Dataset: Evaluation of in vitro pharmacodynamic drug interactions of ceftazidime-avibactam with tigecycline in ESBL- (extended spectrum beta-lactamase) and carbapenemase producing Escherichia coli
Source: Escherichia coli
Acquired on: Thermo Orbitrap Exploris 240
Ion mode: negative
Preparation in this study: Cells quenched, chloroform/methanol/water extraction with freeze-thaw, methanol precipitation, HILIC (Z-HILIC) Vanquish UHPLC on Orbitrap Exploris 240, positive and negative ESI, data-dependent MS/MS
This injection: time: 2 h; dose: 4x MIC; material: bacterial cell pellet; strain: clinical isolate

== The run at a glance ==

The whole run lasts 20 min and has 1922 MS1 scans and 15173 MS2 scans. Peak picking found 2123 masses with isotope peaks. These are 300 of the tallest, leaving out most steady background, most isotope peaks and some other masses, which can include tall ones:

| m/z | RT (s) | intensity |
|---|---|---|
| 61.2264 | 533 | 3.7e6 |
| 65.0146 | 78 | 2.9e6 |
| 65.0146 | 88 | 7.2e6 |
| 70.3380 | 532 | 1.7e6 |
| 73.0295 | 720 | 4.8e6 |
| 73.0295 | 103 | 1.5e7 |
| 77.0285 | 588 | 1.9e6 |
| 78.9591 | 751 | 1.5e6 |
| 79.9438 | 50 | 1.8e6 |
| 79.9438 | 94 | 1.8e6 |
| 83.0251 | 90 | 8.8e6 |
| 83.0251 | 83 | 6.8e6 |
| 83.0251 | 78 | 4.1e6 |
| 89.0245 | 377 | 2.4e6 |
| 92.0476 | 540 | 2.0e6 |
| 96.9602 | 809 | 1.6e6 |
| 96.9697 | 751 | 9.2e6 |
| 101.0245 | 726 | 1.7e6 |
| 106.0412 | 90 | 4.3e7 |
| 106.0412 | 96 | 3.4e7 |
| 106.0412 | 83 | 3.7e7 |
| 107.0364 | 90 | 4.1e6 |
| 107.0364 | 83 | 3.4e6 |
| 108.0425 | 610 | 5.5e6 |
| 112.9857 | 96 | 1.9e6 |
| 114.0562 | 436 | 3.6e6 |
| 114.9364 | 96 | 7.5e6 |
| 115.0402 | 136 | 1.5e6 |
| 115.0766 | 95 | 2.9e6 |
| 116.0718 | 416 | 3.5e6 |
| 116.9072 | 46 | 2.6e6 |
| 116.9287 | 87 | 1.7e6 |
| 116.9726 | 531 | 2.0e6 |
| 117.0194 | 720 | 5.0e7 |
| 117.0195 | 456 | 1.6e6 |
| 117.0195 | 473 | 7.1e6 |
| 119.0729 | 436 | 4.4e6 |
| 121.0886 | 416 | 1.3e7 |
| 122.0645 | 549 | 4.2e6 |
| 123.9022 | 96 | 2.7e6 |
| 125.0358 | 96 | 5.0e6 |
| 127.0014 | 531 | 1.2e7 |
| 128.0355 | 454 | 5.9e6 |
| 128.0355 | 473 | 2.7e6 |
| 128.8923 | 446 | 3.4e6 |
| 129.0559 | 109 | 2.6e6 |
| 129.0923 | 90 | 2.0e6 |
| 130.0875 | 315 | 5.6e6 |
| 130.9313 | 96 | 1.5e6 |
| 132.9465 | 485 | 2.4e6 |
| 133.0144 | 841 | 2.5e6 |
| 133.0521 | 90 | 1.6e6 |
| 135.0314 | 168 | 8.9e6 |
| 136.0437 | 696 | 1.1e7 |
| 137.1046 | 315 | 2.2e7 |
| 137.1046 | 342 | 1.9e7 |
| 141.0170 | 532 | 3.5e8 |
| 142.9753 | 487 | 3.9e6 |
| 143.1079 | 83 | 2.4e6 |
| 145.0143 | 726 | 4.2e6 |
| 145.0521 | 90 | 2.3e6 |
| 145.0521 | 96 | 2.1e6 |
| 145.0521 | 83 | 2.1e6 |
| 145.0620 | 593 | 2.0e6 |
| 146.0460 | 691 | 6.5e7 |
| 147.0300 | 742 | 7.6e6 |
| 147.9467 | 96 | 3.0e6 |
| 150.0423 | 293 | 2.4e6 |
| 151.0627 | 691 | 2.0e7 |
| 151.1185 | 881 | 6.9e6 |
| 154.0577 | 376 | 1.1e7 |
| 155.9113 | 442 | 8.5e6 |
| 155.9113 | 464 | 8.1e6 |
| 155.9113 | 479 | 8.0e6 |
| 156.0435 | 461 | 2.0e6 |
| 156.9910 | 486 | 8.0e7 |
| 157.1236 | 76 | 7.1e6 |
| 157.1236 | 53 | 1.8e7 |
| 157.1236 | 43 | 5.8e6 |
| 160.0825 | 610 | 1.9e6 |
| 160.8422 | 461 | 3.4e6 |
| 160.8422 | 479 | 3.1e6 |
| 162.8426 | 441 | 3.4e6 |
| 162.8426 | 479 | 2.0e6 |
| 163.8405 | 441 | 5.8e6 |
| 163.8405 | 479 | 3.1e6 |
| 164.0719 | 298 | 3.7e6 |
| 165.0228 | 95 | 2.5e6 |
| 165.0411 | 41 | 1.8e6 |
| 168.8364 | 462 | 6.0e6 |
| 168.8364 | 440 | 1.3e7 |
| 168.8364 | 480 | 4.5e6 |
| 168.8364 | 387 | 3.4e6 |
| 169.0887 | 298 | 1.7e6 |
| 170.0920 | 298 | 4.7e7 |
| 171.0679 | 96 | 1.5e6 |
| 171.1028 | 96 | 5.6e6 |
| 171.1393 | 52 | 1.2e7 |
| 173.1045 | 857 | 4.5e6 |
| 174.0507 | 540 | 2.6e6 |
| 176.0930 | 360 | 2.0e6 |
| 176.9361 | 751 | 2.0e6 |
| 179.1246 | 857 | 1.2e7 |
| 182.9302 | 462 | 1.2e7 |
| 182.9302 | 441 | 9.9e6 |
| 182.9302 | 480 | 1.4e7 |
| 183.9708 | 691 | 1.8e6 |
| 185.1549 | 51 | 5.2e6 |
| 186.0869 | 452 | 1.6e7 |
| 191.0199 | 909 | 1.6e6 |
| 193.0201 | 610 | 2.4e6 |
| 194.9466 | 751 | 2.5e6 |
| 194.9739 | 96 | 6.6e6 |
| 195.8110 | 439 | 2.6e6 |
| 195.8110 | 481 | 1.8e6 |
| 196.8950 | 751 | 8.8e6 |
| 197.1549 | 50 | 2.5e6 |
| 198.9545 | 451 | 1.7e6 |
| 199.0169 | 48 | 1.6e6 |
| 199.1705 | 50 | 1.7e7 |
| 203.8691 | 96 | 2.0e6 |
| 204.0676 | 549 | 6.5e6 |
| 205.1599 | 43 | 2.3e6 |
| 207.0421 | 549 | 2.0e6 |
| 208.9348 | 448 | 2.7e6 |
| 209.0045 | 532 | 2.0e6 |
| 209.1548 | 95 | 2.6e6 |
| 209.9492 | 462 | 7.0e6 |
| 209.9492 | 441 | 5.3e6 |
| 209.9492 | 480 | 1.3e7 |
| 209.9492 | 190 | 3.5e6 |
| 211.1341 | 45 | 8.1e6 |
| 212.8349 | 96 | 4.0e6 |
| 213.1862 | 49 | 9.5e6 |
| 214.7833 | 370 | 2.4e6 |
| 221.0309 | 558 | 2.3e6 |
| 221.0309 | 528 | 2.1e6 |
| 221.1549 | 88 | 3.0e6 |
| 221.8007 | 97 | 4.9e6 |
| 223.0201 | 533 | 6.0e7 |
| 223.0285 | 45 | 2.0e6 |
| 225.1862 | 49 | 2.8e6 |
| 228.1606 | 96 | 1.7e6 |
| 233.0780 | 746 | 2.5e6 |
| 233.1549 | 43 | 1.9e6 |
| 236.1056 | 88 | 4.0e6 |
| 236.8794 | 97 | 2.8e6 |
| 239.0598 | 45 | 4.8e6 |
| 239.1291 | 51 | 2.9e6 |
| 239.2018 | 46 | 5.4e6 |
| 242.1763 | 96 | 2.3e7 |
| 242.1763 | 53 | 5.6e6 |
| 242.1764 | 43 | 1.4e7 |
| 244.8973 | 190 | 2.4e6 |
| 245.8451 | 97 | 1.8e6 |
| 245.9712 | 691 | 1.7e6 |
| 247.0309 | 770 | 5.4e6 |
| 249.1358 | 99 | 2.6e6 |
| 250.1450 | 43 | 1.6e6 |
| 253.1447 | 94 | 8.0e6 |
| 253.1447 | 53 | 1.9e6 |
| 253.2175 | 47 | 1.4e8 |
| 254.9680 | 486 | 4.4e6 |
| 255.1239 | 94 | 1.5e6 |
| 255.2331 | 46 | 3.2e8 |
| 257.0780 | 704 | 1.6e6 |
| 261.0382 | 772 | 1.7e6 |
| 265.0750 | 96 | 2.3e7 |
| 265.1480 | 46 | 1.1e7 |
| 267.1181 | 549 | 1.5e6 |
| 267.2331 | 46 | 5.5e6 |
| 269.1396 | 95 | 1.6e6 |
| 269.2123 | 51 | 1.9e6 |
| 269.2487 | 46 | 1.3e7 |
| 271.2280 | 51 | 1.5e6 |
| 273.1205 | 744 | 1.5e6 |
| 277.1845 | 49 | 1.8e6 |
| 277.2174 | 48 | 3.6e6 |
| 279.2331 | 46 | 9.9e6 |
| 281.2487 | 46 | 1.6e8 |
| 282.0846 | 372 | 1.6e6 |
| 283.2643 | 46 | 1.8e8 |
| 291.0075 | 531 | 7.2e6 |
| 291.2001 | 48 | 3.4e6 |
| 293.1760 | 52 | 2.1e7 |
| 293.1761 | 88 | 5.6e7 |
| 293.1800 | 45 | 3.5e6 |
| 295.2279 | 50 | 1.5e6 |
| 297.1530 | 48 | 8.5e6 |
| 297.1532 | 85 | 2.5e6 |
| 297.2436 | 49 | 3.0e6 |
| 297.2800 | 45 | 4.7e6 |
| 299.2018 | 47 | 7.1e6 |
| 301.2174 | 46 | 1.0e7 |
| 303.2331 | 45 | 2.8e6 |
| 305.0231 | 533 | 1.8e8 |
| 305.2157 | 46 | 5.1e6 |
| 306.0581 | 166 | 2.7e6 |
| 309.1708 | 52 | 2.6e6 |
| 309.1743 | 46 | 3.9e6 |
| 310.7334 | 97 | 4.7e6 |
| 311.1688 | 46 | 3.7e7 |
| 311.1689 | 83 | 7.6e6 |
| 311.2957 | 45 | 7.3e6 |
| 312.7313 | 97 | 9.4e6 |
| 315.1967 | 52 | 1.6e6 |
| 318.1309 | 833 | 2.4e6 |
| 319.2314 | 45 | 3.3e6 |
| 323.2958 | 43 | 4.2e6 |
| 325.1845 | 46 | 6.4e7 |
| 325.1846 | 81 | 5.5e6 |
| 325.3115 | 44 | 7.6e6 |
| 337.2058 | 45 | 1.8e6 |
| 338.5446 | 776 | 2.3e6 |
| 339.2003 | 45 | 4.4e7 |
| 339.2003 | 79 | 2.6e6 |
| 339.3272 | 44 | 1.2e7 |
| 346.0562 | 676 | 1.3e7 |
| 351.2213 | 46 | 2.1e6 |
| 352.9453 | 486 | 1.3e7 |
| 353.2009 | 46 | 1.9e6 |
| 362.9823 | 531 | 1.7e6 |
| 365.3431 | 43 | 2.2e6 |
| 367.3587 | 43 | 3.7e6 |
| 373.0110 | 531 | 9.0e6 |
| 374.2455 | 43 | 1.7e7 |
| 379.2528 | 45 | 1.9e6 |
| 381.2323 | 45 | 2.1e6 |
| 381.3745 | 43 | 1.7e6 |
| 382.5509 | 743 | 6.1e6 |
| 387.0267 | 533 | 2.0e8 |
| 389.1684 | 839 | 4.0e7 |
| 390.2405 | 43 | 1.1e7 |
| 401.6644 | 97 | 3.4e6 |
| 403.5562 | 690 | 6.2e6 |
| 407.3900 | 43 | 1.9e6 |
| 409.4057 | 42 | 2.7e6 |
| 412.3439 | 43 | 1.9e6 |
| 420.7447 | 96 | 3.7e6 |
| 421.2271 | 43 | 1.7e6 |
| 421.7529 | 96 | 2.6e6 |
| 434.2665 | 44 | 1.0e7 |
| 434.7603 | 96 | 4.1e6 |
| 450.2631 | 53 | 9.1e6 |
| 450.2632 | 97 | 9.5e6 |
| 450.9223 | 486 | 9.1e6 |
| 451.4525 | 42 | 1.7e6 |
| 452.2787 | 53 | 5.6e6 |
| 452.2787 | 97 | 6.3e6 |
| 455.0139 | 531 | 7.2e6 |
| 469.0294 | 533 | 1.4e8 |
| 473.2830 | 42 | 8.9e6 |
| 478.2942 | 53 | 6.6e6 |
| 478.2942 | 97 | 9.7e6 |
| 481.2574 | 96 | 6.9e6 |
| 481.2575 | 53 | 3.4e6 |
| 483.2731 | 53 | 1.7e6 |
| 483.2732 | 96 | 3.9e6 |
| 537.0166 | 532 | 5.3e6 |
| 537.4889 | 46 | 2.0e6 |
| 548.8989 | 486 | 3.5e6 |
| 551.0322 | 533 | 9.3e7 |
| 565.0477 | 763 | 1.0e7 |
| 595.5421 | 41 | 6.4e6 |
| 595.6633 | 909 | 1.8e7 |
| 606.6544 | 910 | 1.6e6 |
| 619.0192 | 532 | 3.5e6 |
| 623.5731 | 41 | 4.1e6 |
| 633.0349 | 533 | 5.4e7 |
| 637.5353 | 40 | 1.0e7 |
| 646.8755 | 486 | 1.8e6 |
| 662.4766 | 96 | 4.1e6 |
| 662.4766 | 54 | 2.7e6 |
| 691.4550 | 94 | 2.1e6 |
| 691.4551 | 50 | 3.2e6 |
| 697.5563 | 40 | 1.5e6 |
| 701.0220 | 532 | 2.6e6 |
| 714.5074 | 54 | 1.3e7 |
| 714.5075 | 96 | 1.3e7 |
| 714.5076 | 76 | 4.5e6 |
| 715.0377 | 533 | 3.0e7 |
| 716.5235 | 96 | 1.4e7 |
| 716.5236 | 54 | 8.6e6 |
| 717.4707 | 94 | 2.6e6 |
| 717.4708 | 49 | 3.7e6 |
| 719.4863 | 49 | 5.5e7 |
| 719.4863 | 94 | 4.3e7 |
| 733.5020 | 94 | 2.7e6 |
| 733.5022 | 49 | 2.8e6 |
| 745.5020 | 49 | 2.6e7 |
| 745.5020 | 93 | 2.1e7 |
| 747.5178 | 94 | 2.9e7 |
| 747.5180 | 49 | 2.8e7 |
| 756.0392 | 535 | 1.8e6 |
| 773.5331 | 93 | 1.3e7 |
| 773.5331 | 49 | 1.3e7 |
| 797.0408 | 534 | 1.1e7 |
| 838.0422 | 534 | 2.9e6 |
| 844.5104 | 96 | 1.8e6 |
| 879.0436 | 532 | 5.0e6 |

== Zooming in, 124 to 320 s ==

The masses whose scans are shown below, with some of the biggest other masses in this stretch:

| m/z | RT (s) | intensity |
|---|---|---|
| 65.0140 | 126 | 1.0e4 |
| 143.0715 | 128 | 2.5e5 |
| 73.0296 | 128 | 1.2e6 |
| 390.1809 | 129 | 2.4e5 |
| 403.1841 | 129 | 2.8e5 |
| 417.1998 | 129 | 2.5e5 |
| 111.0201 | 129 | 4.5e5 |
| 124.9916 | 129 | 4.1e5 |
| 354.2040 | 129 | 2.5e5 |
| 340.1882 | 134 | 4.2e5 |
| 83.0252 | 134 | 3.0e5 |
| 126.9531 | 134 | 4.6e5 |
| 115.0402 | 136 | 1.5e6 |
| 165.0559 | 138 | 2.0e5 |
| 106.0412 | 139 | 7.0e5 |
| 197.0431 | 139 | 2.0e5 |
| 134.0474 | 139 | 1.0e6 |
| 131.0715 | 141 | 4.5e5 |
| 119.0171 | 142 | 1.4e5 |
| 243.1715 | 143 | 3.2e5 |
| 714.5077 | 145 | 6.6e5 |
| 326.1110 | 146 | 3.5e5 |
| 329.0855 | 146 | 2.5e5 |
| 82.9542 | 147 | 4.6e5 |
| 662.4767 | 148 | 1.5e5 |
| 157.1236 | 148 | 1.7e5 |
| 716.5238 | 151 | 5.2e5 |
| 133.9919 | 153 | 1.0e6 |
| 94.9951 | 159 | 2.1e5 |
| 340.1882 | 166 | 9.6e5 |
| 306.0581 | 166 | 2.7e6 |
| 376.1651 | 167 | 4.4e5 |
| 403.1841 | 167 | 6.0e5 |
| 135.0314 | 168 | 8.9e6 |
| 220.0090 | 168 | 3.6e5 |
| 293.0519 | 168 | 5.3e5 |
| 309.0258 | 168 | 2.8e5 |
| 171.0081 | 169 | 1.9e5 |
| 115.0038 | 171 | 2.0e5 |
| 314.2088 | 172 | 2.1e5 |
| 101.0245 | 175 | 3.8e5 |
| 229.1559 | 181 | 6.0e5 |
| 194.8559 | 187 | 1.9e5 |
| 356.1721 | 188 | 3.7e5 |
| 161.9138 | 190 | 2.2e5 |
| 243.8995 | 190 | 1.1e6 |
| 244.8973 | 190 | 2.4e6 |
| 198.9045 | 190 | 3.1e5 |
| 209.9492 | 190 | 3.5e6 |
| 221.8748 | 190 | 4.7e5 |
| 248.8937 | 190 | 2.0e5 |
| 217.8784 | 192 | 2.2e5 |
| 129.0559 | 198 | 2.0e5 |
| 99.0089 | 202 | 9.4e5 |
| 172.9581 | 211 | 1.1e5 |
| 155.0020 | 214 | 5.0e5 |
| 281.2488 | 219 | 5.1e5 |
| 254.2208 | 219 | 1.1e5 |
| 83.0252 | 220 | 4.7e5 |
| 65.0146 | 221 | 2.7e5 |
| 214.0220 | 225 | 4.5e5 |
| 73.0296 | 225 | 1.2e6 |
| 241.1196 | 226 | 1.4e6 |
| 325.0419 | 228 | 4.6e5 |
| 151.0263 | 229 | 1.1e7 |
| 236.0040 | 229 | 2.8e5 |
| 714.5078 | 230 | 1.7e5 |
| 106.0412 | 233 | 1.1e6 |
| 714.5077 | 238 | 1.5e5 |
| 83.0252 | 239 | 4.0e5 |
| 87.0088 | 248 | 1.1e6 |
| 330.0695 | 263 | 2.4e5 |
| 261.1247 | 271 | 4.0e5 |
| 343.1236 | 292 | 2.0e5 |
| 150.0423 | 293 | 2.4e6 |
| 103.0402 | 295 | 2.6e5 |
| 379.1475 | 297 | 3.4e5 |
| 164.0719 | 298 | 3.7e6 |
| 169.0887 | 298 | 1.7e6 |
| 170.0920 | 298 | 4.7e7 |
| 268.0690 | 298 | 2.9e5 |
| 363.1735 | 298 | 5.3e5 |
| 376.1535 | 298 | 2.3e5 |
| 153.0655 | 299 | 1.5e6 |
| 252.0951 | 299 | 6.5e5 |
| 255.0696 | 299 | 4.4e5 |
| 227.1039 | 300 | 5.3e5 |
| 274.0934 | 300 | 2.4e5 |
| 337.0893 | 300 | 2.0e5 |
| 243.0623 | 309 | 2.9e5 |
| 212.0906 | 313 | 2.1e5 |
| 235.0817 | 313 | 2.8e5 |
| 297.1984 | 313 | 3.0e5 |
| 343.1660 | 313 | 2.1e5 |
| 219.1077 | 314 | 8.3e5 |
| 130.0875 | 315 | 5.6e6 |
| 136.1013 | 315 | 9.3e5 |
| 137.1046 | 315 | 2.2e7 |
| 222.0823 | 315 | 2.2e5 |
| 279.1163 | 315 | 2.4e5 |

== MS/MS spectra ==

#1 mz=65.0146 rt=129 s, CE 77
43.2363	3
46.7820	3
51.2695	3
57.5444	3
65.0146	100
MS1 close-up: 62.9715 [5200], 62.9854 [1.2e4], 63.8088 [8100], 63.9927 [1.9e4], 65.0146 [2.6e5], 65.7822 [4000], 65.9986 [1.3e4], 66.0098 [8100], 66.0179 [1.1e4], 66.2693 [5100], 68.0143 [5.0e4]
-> Composition C3HN2-; not identified further. This scan alone may not settle the call.

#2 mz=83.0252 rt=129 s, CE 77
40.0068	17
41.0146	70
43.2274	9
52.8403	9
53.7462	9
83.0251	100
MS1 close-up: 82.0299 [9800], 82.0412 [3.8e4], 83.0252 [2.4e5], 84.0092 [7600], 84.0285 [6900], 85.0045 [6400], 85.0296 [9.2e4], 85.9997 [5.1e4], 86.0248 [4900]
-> Likely formula C3H4N2O ([M-H]-, ion C3H3N2O-).
Chance of each structure for C3H4N2O [M-H]-: N-cyanoacetamide, CC(=O)NC#N: 0.45; other: 0.55

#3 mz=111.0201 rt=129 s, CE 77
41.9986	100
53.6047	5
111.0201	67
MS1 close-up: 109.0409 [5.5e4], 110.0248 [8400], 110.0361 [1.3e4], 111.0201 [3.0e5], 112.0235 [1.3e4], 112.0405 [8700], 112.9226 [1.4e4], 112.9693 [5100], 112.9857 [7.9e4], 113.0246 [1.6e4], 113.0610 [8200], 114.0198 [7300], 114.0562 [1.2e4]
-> Composition C4H3N2O2-; not identified further. This scan alone may not settle the call.
Peak formulas, by exact mass: m/z 41.9986 CNO- loss of C3H3NO; m/z 111.0201 C4H3N2O2- precursor

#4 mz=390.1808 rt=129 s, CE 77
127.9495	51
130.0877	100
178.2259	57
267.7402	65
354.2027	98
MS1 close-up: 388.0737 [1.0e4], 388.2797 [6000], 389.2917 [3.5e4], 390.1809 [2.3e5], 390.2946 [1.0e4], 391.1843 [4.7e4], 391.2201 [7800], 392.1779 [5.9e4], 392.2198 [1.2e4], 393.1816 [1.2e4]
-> Likely formula C17H29N3O5 ([M+Cl]-, ion C17H29ClN3O5-). This scan alone may not settle the call.
Peak formulas, by exact mass: m/z 130.0877 C6H12NO2-; m/z 354.2027 C17H28N3O5- loss of HCl

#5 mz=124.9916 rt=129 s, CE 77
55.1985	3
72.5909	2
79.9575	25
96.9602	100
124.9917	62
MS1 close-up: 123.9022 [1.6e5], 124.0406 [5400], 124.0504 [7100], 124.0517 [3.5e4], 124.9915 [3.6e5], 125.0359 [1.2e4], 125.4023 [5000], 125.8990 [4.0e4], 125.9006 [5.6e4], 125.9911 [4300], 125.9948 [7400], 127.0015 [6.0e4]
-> Likely Ethyl sulfate, CCOS(=O)(=O)O (C2H6O4S, [M-H]-). Likely class: Organic sulfuric acids and derivatives.
Chance of each structure for C2H6O4S [M-H]-: Ethyl sulfate, CCOS(=O)(=O)O: 0.80; other: 0.20
Peak formulas, by exact mass: m/z 96.9602 HO4S- hydrogen sulfate; m/z 124.9917 C2H5O4S- precursor

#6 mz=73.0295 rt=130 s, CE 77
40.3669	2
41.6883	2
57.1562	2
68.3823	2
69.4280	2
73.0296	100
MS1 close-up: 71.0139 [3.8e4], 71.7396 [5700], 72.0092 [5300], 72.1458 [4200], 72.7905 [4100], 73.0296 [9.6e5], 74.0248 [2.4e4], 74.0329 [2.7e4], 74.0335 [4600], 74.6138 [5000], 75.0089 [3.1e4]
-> Best ion formula, uncertain: C3H5O2-. This scan alone may not settle the call.

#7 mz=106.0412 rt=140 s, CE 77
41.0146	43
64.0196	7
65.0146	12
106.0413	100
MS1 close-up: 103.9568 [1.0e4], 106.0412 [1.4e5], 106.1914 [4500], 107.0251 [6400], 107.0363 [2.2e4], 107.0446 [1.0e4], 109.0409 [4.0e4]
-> Composition C5H4N3-; not identified further. May be an in-source fragment.
Peak formulas, by exact mass: m/z 64.0196 C4H2N- loss of CH2N2; m/z 65.0146 C3HN2- loss of C2H3N; m/z 106.0413 C5H4N3- precursor

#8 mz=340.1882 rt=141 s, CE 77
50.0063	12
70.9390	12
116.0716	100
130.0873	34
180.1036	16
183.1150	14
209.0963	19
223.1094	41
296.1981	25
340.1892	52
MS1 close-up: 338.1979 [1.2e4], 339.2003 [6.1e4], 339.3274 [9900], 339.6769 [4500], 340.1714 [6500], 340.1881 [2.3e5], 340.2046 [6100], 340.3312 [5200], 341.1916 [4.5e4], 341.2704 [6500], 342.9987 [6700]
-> Composition C16H26N3O5-; not identified further.
Peak formulas, by exact mass: m/z 116.0716 C5H10NO2-; m/z 130.0873 C6H12NO2-; m/z 180.1036 C10H14NO2-; m/z 183.1150 C9H15N2O2-; m/z 209.0963 C13H11N3-•; m/z 223.1094 C11H15N2O3-; m/z 296.1981 C15H26N3O3- loss of CO2; m/z 340.1892 C16H26N3O5- precursor

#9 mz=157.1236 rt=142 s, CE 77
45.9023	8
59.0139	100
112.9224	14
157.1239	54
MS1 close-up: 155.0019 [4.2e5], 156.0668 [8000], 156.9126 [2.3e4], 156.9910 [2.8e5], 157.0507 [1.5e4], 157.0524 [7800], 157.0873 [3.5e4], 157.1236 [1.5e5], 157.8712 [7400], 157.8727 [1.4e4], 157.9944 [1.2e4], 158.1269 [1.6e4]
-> Likely formula C9H18O2 ([M-H]-, ion C9H17O2-).
Chance of each structure for C9H18O2 [M-H]-: Heptyl acetate, CCCCCCCOC(C)=O: 0.34; other: 0.66
Peak formulas, by exact mass: m/z 59.0139 C2H3O2- loss of C7H14; m/z 157.1239 C9H17O2- precursor

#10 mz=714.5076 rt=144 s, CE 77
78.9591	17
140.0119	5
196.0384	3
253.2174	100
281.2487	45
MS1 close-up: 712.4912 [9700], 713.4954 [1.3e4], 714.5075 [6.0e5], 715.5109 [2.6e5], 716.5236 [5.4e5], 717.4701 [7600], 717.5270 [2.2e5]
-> Level 3: PE 16:1_18:1 | C39H74NO8P | [M-H]-.
Peak formulas, by exact mass: m/z 78.9591 O3P-; m/z 140.0119 C2H7NO4P-; m/z 253.2174 C16H29O2-; m/z 281.2487 C18H33O2-

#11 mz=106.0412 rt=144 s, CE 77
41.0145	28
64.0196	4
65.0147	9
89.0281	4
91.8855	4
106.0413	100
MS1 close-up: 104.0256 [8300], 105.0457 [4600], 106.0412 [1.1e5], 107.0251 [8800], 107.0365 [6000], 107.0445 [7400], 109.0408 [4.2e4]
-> Likely formula C5H5N3 ([M-H]-, ion C5H4N3-).
Chance of each structure for C5H5N3 [M-H]-: 5-ethynyl-1H-imidazol-2-amine, C#Cc1cnc(N)[nH]1: 0.11; CC(CC#N)=NC#N (in silico): 0.04; other: 0.85
Peak formulas, by exact mass: m/z 64.0196 C4H2N- loss of CH2N2; m/z 65.0147 C3HN2- loss of C2H3N; m/z 106.0413 C5H4N3- precursor

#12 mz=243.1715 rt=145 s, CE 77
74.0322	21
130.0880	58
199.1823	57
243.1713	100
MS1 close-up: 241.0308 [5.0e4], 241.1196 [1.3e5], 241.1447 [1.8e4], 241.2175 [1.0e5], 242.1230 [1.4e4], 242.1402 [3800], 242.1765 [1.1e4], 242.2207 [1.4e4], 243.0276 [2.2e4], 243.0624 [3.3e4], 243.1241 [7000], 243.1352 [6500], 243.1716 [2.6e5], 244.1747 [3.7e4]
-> Likely formula C12H24N2O3 ([M-H]-, ion C12H23N2O3-). Likely class: Carboxylic acids and derivatives.
Chance of each structure for C12H24N2O3 [M-H]-: H-Leu-Ile-OH, CCC(C)C(NC(=O)C(N)CC(C)C)C(=O)O: 0.08; Leucylleucine, CC(C)CC(N)C(=O)NC(CC(C)C)C(=O)O: 0.06; other: 0.86
Peak formulas, by exact mass: m/z 130.0880 C6H12NO2-; m/z 199.1823 C11H23N2O- loss of CO2; m/z 243.1713 C12H23N2O3- precursor

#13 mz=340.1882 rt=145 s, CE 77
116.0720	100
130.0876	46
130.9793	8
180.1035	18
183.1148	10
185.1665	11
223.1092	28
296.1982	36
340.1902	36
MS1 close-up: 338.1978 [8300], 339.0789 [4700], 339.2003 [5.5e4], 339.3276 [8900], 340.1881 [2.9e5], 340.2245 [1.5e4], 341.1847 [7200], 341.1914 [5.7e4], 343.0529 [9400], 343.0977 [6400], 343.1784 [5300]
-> Composition C16H26N3O5-; not identified further.
Peak formulas, by exact mass: m/z 116.0720 C5H10NO2-; m/z 130.0876 C6H12NO2-; m/z 180.1035 C10H14NO2-; m/z 183.1148 C9H15N2O2-; m/z 185.1665 C10H21N2O-; m/z 223.1092 C11H15N2O3-; m/z 296.1982 C15H26N3O3- loss of CO2; m/z 340.1902 C16H26N3O5- precursor

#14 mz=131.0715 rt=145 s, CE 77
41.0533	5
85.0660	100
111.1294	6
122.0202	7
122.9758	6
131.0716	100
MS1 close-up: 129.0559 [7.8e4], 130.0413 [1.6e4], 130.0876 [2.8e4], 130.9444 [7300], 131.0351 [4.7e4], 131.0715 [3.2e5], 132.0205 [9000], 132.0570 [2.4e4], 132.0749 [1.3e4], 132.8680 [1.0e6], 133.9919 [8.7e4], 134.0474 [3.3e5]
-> Composition C6H11O3-; not identified further.
Peak formulas, by exact mass: m/z 85.0660 C5H9O- loss of CH2O2; m/z 131.0716 C6H11O3- precursor

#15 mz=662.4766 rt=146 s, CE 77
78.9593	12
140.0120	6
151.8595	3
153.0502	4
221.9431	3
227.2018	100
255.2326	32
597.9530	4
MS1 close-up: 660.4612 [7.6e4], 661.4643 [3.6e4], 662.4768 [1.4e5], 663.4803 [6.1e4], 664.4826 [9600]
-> The fragments point to phosphatidylethanolamine: PE 14:0_16:0, C35H70NO8P, [M-H]-.
Peak formulas, by exact mass: m/z 78.9593 O3P-; m/z 140.0120 C2H7NO4P-; m/z 227.2018 C14H27O2-; m/z 255.2326 C16H31O2-

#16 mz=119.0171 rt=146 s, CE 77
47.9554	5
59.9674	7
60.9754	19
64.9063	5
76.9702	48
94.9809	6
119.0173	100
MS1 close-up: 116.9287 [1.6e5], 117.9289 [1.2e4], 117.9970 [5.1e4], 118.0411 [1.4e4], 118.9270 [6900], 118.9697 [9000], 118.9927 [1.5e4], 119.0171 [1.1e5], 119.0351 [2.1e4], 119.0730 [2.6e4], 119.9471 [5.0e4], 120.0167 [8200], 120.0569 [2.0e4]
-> Best ion formula, uncertain: C4H7O2S-. Likely class: Sulfonyls.
Peak formulas, by exact mass: m/z 60.9754 CHOS- loss of C3H6O; m/z 76.9702 CHO2S- loss of C3H6; m/z 119.0173 C4H7O2S- precursor

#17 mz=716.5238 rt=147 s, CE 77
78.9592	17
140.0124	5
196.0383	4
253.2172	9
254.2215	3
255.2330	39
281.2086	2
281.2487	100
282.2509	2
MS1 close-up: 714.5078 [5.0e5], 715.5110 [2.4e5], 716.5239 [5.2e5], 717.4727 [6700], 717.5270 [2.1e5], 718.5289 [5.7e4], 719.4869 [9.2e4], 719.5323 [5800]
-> Lipid: PE 16:0_18:1 (C39H76NO8P, [M-H]-).
Peak formulas, by exact mass: m/z 78.9592 O3P-; m/z 140.0124 C2H7NO4P-; m/z 196.0383 C5H11NO5P-; m/z 253.2172 C16H29O2-; m/z 255.2330 C16H31O2-; m/z 281.2487 C18H33O2-

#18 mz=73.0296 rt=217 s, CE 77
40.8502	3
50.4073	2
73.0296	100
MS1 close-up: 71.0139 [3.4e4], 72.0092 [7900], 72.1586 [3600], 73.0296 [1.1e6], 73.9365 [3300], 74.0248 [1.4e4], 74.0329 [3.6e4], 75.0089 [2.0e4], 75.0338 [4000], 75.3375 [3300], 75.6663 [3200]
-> Best ion formula, uncertain: C3H5O2-. This scan alone may not settle the call.

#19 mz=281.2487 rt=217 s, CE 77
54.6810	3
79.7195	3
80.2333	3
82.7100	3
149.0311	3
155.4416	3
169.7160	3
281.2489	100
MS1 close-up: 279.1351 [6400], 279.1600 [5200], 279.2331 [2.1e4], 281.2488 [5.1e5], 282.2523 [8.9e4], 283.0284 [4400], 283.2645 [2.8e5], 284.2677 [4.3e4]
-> Composition C18H33O2-; not identified further. This scan alone may not settle the call.

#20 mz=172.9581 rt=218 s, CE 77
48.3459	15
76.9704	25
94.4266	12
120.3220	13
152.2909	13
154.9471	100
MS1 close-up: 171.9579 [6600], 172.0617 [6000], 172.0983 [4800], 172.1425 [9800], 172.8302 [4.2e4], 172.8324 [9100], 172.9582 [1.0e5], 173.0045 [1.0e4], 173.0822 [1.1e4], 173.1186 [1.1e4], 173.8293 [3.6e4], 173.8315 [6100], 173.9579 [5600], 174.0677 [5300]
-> Composition C2H5O5S2-; not identified further. This scan alone may not settle the call.
Peak formulas, by exact mass: m/z 76.9704 CHO2S- loss of CH4O3S; m/z 154.9471 C2H3O4S2- loss of H2O

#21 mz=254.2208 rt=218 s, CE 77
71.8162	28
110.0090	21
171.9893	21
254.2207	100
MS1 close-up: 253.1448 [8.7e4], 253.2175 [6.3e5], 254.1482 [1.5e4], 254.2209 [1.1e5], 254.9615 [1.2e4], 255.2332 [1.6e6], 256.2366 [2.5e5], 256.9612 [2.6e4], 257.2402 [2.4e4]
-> Composition C16H29O2-; not identified further. What was isolated is the M+1 isotope of that ion.

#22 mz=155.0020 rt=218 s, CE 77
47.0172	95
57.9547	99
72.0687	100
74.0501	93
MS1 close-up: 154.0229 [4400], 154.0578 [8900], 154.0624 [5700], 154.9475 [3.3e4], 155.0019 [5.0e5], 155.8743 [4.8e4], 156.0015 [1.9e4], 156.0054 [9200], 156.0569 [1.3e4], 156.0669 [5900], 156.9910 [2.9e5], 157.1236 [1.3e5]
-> Best ion formula, uncertain: C3H7O5S-. This scan alone may not settle the call. Much of the strong signal is not assigned to this ion.

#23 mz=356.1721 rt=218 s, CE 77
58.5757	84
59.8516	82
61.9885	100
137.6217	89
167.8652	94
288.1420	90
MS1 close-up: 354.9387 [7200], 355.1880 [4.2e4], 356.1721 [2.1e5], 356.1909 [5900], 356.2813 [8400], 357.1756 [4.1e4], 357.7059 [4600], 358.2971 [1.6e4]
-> Best ion formula, uncertain: C17H26NO7-. This scan alone may not settle the call. Much of the strong signal is not assigned to this ion.

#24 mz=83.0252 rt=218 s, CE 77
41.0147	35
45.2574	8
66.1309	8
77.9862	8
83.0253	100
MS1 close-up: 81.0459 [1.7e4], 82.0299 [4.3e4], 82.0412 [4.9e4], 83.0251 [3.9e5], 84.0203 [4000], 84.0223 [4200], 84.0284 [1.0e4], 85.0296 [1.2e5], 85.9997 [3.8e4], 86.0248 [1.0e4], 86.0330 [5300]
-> Composition C3H3N2O-; not identified further.

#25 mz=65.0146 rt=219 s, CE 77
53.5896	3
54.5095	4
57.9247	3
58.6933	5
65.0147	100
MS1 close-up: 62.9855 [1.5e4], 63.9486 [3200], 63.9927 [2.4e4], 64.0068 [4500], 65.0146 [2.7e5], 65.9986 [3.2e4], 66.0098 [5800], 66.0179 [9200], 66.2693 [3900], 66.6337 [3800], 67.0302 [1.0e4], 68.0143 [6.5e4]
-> Composition C3HN2-; not identified further. This ion alone may not settle the call.

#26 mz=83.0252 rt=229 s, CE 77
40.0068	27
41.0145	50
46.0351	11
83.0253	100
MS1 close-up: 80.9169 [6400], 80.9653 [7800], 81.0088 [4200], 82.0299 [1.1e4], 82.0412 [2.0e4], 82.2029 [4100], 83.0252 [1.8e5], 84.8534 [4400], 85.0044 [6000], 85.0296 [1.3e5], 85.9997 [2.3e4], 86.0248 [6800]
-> Composition C3H3N2O-; not identified further.
Chance of each structure for C3H4N2O [M-H]-: 1,3-Dihydroimidazol-2-one, O=c1[nH]cc[nH]1: 0.28; 4H-1,3-oxazol-5-imine, N=C1CN=CO1: 0.05; Cyanoacetamide, N#CCC(N)=O: 0.05; other: 0.62

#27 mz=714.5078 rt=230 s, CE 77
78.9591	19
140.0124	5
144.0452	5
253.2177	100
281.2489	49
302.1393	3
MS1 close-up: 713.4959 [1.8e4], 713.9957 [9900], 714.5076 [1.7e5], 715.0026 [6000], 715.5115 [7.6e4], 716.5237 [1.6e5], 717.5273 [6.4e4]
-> The fragments point to phosphatidylethanolamine: PE 16:1_18:1, C39H74NO8P, [M-H]-.
Peak formulas, by exact mass: m/z 78.9591 O3P-; m/z 140.0124 C2H7NO4P-; m/z 144.0452 C9H6NO-; m/z 253.2177 C16H29O2-; m/z 281.2489 C18H33O2-

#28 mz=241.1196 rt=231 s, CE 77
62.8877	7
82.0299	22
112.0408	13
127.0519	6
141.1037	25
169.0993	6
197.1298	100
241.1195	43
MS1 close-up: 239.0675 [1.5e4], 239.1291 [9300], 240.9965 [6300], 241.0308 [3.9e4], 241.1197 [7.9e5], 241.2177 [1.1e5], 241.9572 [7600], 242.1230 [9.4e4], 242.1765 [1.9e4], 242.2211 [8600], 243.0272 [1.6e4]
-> Likely formula C11H18N2O4 ([M-H]-, ion C11H17N2O4-). Likely class: Carboxylic acids and derivatives.
Chance of each structure for C11H18N2O4 [M-H]-: Pyroglutamylleucine, CC(C)CC(NC(=O)C1CCC(=O)N1)C(=O)O: 0.41; PyroglutamylIsoleucine, CCC(C)C(NC(=O)C1CCC(=O)N1)C(=O)O: 0.28; 2-[(5-oxopyrrolidine-2-carbonyl)amino]hexanoic acid, CCCCC(NC(=O)C1CCC(=O)N1)C(=O)O: 0.05; other: 0.26
Peak formulas, by exact mass: m/z 82.0299 C4H4NO-; m/z 112.0408 C5H6NO2-; m/z 127.0519 C5H7N2O2-; m/z 141.1037 C7H13N2O-; m/z 169.0993 C8H13N2O2- loss of C3H4O2; m/z 197.1298 C10H17N2O2- loss of CO2; m/z 241.1195 C11H17N2O4- precursor

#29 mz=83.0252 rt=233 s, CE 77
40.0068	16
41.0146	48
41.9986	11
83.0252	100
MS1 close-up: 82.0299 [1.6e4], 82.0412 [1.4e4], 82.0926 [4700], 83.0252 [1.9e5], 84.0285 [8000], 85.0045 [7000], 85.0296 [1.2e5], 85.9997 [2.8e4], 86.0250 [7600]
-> Likely formula C3H4N2O ([M-H]-, ion C3H3N2O-).
Chance of each structure for C3H4N2O [M-H]-: N-cyanoacetamide, CC(=O)NC#N: 0.24; other: 0.76
Peak formulas, by exact mass: m/z 41.9986 CNO- loss of C2H3N; m/z 83.0252 C3H3N2O- precursor

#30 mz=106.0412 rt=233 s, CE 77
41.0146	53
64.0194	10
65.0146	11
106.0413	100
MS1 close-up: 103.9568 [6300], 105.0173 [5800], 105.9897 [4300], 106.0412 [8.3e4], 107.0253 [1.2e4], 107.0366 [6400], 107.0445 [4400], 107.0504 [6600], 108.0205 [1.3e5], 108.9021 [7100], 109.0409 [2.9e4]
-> Likely formula C5H5N3 ([M-H]-, ion C5H4N3-).
Chance of each structure for C5H5N3 [M-H]-: 5-ethynyl-1H-imidazol-2-amine, C#Cc1cnc(N)[nH]1: 0.11; CC(CC#N)=NC#N (in silico): 0.04; other: 0.85
Peak formulas, by exact mass: m/z 64.0194 C4H2N- loss of CH2N2; m/z 65.0146 C3HN2- loss of C2H3N; m/z 106.0413 C5H4N3- precursor

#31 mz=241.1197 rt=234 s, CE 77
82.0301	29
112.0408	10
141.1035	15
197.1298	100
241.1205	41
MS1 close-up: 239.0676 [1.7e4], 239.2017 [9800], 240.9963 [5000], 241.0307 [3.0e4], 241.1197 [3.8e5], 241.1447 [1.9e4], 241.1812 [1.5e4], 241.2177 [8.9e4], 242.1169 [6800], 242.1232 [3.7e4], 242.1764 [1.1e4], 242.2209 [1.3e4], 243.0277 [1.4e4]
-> Likely formula C11H18N2O4 ([M-H]-, ion C11H17N2O4-). Likely class: Carboxylic acids and derivatives.
Chance of each structure for C11H18N2O4 [M-H]-: Pyroglutamylleucine, CC(C)CC(NC(=O)C1CCC(=O)N1)C(=O)O: 0.41; PyroglutamylIsoleucine, CCC(C)C(NC(=O)C1CCC(=O)N1)C(=O)O: 0.28; 2-[(5-oxopyrrolidine-2-carbonyl)amino]hexanoic acid, CCCCC(NC(=O)C1CCC(=O)N1)C(=O)O: 0.05; other: 0.26
Peak formulas, by exact mass: m/z 82.0301 C4H4NO-; m/z 112.0408 C5H6NO2-; m/z 141.1035 C7H13N2O-; m/z 197.1298 C10H17N2O2- loss of CO2; m/z 241.1205 C11H17N2O4- precursor

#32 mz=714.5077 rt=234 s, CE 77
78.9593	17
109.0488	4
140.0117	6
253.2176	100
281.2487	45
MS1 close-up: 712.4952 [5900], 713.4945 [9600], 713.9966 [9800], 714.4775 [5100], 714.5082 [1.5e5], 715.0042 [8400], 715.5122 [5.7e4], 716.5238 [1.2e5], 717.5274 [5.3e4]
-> Level 3: PE 16:1_18:1 | C39H74NO8P | [M-H]-.
Peak formulas, by exact mass: m/z 78.9593 O3P-; m/z 140.0117 C2H7NO4P-; m/z 253.2176 C16H29O2-; m/z 281.2487 C18H33O2-

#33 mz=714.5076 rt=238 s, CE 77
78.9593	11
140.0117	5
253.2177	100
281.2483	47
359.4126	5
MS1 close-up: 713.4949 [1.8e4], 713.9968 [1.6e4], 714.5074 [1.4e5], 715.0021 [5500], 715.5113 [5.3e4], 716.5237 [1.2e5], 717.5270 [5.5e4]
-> The fragments point to phosphatidylethanolamine: PE 16:1_18:1, C39H74NO8P, [M-H]-. Double-bond positions are not determined.
Peak formulas, by exact mass: m/z 78.9593 O3P-; m/z 140.0117 C2H7NO4P-; m/z 253.2177 C16H29O2-; m/z 281.2483 C18H33O2-

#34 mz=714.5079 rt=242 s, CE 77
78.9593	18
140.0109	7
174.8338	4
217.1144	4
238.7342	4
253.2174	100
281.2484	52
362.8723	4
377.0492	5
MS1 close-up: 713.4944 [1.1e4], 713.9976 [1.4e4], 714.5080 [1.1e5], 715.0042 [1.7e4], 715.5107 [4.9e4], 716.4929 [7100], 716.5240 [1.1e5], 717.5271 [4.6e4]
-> Lipid: PE 16:1_18:1 (C39H74NO8P, [M-H]-).
Peak formulas, by exact mass: m/z 78.9593 O3P-; m/z 253.2174 C16H29O2-; m/z 281.2484 C18H33O2-

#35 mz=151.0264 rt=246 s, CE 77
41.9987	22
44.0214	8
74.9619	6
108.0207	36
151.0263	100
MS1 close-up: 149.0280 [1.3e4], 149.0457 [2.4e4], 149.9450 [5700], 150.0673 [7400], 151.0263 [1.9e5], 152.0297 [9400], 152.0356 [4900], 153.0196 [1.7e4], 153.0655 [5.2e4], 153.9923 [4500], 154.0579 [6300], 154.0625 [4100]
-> Composition C5H3N4O2-; not identified further.
Peak formulas, by exact mass: m/z 41.9987 CNO-; m/z 108.0207 C4H2N3O- loss of HNCO; m/z 151.0263 C5H3N4O2- precursor

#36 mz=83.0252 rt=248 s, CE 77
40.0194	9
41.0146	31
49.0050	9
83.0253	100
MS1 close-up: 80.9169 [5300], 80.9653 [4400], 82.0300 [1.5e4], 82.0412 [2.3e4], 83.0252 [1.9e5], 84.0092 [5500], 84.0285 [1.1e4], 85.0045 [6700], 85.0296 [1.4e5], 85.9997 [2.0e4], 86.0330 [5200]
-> Composition C3H3N2O-; not identified further.
Chance of each structure for C3H4N2O [M-H]-: 1,3-Dihydroimidazol-2-one, O=c1[nH]cc[nH]1: 0.28; Cyanoacetamide, N#CCC(N)=O: 0.06; 4H-1,3-oxazol-5-imine, N=C1CN=CO1: 0.04; other: 0.62
Peak formulas, by exact mass: m/z 40.0194 C2H2N- loss of HNCO; m/z 83.0253 C3H3N2O- precursor

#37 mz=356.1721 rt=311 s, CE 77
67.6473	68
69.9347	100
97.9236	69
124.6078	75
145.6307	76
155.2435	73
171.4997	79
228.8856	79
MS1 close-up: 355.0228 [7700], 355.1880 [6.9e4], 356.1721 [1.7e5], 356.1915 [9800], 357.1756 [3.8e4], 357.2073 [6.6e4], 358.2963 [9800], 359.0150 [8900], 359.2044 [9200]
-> Best ion formula, uncertain: C17H26NO7-. This scan alone may not settle the call. Much of the strong signal is not assigned to this ion.

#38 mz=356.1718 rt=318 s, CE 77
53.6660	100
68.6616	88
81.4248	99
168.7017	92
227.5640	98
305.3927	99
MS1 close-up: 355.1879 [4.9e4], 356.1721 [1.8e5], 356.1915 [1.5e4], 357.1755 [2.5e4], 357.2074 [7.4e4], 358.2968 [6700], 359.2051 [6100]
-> Best ion formula, uncertain: C17H26NO7-. This scan alone may not settle the call. Much of the strong signal is not assigned to this ion.

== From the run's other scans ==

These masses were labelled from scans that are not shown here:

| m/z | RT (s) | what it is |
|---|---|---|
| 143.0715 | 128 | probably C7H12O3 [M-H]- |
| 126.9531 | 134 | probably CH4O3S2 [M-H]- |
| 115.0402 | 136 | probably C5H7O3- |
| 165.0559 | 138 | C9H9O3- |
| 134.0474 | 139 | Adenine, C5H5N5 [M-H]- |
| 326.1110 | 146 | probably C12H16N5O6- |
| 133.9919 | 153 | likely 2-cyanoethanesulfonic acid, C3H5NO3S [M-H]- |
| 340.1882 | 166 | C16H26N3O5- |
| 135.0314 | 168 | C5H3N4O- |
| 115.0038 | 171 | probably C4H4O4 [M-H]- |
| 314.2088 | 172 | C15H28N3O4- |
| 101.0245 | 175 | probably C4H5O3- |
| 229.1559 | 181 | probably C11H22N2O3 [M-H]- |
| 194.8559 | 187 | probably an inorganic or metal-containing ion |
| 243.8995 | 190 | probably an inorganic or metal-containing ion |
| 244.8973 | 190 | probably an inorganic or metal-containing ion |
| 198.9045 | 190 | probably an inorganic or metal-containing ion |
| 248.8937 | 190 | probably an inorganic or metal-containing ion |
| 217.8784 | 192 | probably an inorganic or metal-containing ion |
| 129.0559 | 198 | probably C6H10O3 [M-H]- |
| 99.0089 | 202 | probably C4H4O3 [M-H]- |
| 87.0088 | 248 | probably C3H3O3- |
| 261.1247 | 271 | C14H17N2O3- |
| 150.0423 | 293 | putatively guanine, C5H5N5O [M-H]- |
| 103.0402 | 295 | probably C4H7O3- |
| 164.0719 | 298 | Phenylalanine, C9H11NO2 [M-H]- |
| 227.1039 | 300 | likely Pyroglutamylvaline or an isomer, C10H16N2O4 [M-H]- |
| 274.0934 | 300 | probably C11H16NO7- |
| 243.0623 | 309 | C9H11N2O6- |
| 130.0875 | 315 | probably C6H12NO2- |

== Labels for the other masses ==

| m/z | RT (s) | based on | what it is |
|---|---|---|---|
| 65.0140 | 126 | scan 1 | probably C3HN2- |
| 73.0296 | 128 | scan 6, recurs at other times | tentatively C3H5O2- (perhaps background, or a peak's tail) |
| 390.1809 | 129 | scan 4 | probably C17H29N3O5 [M+Cl]- |
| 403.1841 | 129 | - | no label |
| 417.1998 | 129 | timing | probably [M+NO3]- of the molecule that gives 390.1809 (C17H29N3O5) |
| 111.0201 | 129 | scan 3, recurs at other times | probably C4H3N2O2- (perhaps background, or a peak's tail) |
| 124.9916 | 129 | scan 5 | likely Ethyl sulfate, C2H6O4S [M-H]- |
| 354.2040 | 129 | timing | probably [M-H]- of the molecule that gives 390.1809 (C17H29N3O5) |
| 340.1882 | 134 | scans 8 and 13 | C16H26N3O5- |
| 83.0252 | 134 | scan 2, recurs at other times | probably C3H4N2O [M-H]- (perhaps background, or a peak's tail) |
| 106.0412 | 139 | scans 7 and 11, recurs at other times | probably C5H5N3 [M-H]- (perhaps background, or a peak's tail) |
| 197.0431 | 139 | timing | probably [M+NO3]- of the molecule that gives 134.0474 (Adenine) |
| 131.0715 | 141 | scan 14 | C6H11O3- |
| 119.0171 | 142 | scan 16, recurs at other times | tentatively C4H7O2S- (perhaps background, or a peak's tail) |
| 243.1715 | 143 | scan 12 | probably C12H24N2O3 [M-H]- |
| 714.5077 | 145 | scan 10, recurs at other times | PE 16:1_18:1, C39H74NO8P [M-H]- (perhaps background, or a peak's tail) |
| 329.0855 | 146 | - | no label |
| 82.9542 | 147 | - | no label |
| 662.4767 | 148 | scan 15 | PE 14:0_16:0, C35H70NO8P [M-H]- |
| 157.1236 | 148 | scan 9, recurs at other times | probably C9H18O2 [M-H]- (perhaps background, or a peak's tail) |
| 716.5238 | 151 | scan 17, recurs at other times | PE 16:0_18:1, C39H76NO8P [M-H]- (perhaps background, or a peak's tail) |
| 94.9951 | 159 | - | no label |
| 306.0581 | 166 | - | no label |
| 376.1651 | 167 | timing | probably [M+Cl]- of the molecule that gives 340.1882 (C16H27N3O5) |
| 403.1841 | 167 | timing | probably [M+NO3]- of the molecule that gives 340.1882 (C16H27N3O5) |
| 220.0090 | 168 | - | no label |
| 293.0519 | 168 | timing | probably [2M+Na-2H]- of the molecule that gives 135.0314 (C5H4N4O) |
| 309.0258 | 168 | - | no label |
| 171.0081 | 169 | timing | probably [M+Cl]- of the molecule that gives 135.0314 (C5H4N4O) |
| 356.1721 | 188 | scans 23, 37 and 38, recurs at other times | tentatively C17H26NO7- (the spectrum may be mixed) (perhaps background, or a peak's tail) |
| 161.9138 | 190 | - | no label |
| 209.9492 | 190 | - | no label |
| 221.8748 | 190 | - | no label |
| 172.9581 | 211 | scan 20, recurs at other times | probably C2H5O5S2- (perhaps background, or a peak's tail) |
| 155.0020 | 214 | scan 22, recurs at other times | tentatively C3H7O5S- (the spectrum may be mixed) (perhaps background, or a peak's tail) |
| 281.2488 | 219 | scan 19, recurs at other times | probably C18H33O2- (perhaps background, or a peak's tail) |
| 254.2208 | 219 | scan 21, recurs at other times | perhaps an isotope peak of C16H29O2- (perhaps background, or a peak's tail) |
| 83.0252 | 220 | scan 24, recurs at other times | C3H3N2O- (perhaps background, or a peak's tail) |
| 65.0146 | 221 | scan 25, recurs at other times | probably C3HN2- (perhaps background, or a peak's tail) |
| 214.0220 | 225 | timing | probably [M+NO3]- of the molecule that gives 151.0263 (C5H4N4O2) |
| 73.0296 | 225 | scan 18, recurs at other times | tentatively C3H5O2- (perhaps background, or a peak's tail) |
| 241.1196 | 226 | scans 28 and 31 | probably C11H18N2O4 [M-H]- |
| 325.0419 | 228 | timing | probably [2M+Na-2H]- of the molecule that gives 151.0263 (C5H4N4O2) |
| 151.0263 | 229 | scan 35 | C5H3N4O2-, which with 214.0220 and 325.0419 fits [M-H]- of C5H4N4O2 |
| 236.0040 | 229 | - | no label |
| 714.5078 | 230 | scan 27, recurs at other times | PE 16:1_18:1, C39H74NO8P [M-H]- (perhaps background, or a peak's tail) |
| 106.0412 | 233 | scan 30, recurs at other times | probably C5H5N3 [M-H]- (perhaps background, or a peak's tail) |
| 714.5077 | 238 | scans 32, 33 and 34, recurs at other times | PE 16:1_18:1, C39H74NO8P [M-H]- (perhaps background, or a peak's tail) |
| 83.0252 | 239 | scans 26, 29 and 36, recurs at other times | probably C3H4N2O [M-H]- (perhaps background, or a peak's tail) |
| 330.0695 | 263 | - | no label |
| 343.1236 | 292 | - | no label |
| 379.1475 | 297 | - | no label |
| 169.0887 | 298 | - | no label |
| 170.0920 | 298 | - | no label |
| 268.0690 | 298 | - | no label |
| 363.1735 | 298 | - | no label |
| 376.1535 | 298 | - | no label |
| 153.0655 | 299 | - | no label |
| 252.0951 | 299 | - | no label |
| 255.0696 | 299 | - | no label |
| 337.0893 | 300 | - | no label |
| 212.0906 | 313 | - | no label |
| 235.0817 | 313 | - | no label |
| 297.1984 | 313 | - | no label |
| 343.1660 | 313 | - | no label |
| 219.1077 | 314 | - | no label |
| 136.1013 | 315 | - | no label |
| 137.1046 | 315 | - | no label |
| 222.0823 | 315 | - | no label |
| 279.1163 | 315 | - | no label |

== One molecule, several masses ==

- At 129 s, 3 masses probably come from one molecule, C17H29N3O5: 390.1809 [M+Cl]-, 354.2040 [M-H]- and 417.1998 [M+NO3]-.
- At 139 s, 2 masses probably come from one molecule, Adenine (C5H5N5): 134.0474 [M-H]- and 197.0431 [M+NO3]-.
- At 166 s, 3 masses probably come from one molecule, C16H27N3O5: 340.1882 [M-H]-, 376.1651 [M+Cl]- and 403.1841 [M+NO3]-.
- At 168 s, 3 masses probably come from one molecule, C5H4N4O: 135.0314 [M-H]-, 171.0081 [M+Cl]- and 293.0519 [2M+Na-2H]-.
- At 229 s, 3 masses probably come from one molecule, C5H4N4O2: 151.0263 [M-H]-, 214.0220 [M+NO3]- and 325.0419 [2M+Na-2H]-.